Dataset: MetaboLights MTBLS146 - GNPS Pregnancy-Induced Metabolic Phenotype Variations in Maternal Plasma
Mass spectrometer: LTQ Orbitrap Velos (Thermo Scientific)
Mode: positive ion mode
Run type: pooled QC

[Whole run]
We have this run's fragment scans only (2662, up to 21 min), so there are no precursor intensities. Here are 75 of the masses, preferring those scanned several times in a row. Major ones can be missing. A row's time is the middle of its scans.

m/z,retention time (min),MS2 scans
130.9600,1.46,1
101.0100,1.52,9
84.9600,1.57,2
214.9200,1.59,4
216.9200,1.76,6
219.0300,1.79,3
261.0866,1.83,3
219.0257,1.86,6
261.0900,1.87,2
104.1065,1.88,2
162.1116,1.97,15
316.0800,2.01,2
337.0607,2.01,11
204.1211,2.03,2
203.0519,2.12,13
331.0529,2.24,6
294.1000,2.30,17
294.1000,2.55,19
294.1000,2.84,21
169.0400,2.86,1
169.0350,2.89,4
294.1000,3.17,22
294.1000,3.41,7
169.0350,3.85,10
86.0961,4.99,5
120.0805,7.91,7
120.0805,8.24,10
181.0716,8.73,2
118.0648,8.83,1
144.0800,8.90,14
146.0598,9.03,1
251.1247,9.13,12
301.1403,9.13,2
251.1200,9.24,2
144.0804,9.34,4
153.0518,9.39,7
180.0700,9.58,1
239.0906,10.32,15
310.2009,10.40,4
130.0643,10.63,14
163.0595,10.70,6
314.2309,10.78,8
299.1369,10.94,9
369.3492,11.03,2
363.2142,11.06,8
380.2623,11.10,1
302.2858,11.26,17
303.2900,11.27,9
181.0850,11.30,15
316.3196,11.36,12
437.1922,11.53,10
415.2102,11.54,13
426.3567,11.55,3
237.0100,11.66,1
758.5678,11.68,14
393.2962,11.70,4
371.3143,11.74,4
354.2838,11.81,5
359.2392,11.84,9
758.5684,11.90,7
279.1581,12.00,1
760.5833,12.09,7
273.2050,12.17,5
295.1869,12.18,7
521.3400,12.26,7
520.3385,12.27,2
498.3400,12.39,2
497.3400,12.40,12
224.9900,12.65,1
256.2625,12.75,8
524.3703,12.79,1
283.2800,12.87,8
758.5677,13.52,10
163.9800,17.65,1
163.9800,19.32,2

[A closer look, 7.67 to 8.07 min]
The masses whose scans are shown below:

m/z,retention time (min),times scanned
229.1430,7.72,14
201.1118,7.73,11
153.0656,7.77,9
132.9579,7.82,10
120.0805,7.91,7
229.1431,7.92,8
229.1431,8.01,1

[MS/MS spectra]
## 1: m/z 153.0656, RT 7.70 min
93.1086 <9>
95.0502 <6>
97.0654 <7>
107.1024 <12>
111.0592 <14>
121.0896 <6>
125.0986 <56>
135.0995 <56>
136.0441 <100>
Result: The ion is C7H9N2O2+. A better scan would help confirm this. Some main peaks are unassigned, so the spectrum may be mixed.

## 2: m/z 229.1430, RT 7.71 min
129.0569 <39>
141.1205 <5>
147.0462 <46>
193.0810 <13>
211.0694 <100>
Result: Ion formula probably C12H21O4+. A better scan would help confirm this. Some main peaks are unassigned, so the spectrum may be mixed.

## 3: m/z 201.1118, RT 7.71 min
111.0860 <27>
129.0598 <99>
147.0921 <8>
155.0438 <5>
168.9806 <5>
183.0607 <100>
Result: Ion formula probably C10H17O4+. A better scan would help confirm this. Some main peaks are unassigned, so the spectrum may be mixed.

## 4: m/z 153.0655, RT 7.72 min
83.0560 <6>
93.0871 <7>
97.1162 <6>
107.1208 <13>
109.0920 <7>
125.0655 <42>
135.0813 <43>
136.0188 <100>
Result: Ion formula probably C7H9N2O2+. A better scan would help confirm this. Some main peaks are unassigned, so the spectrum may be mixed.

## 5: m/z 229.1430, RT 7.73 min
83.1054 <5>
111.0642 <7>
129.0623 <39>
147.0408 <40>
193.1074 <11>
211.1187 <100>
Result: Ion formula probably C12H21O4+. A better scan would help confirm this. Some main peaks are unassigned, so the spectrum may be mixed.

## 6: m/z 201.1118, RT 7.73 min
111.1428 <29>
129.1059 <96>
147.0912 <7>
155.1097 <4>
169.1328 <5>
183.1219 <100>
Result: Ion formula probably C10H17O4+. A better scan would help confirm this. Some main peaks are unassigned, so the spectrum may be mixed.

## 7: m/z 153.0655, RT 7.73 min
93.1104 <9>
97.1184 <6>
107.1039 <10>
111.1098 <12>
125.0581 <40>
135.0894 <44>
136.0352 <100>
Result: Ion formula probably C7H9N2O2+.

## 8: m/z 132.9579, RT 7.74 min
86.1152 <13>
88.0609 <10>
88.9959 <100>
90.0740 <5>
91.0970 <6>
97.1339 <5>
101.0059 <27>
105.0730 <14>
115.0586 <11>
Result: Reads as inorganic or metal-containing ion. A better scan would help confirm this.

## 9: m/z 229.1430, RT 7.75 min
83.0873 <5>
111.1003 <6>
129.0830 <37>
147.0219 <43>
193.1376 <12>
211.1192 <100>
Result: Ion formula probably C12H21O4+. A better scan would help confirm this. Some main peaks are unassigned, so the spectrum may be mixed.

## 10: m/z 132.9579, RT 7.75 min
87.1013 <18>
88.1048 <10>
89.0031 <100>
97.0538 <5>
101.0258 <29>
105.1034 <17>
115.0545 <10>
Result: Reads as inorganic or metal-containing ion. A better scan would help confirm this.

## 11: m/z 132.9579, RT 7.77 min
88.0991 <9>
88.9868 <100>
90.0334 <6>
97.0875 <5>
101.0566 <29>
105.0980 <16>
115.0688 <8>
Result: Reads as inorganic or metal-containing ion. A better scan would help confirm this.

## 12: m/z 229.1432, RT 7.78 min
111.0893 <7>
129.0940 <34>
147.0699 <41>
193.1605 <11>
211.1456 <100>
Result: The ion is C12H21O4+. A better scan would help confirm this. Some main peaks are unassigned, so the spectrum may be mixed.

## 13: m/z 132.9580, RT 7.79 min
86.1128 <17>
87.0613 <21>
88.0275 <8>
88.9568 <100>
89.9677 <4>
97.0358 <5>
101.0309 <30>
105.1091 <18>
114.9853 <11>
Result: Reads as inorganic or metal-containing ion. A better scan would help confirm this.

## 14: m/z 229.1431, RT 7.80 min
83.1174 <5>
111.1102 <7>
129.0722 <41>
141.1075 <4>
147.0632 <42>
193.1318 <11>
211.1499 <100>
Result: Ion formula probably C12H21O4+. A better scan would help confirm this. Some main peaks are unassigned, so the spectrum may be mixed.

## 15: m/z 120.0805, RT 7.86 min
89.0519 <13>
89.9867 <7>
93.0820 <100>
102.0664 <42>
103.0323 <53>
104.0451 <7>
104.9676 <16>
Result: Ion formula probably C8H10N+. A better scan would help confirm this. Some main peaks are unassigned, so the spectrum may be mixed.

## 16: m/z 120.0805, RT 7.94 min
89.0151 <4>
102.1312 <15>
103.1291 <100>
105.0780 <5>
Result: The ion is C8H10N+. A better scan would help confirm this. Some main peaks are unassigned, so the spectrum may be mixed.

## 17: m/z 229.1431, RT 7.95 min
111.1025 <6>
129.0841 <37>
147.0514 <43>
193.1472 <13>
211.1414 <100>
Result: Ion formula probably C12H21O4+. Some main peaks are unassigned, so the spectrum may be mixed.

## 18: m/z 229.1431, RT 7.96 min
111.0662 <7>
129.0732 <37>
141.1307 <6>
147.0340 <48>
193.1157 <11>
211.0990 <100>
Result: The ion is C12H21O4+. A better scan would help confirm this. Some main peaks are unassigned, so the spectrum may be mixed.

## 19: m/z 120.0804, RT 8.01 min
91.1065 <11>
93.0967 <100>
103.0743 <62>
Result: Ion formula probably C8H10N+. A better scan would help confirm this. Some main peaks are unassigned, so the spectrum may be mixed.

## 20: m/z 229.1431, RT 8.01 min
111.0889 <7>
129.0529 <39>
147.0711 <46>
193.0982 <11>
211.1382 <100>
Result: Ion formula probably C12H21O4+. A better scan would help confirm this. Some main peaks are unassigned, so the spectrum may be mixed.

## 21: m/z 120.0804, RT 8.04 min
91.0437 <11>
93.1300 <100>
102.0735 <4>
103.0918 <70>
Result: Ion formula probably C8H10N+. A better scan would help confirm this. Some main peaks are unassigned, so the spectrum may be mixed.

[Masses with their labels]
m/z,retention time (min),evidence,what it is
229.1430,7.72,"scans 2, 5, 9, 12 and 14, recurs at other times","tentatively C12H21O4+ (the spectrum may be mixed) (perhaps background, or a peak's tail)"
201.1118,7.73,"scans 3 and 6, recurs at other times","tentatively C10H17O4+ (the spectrum may be mixed) (perhaps background, or a peak's tail)"
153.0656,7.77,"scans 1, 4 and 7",probably C7H9N2O2+ (the spectrum may be mixed)
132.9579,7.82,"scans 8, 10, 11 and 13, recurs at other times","probably an inorganic or metal-containing ion (perhaps background, or a peak's tail)"
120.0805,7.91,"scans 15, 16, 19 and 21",tentatively C8H10N+ (the spectrum may be mixed)
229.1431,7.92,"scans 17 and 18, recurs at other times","tentatively C12H21O4+ (the spectrum may be mixed) (perhaps background, or a peak's tail)"
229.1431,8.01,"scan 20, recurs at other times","tentatively C12H21O4+ (the spectrum may be mixed) (perhaps background, or a peak's tail)"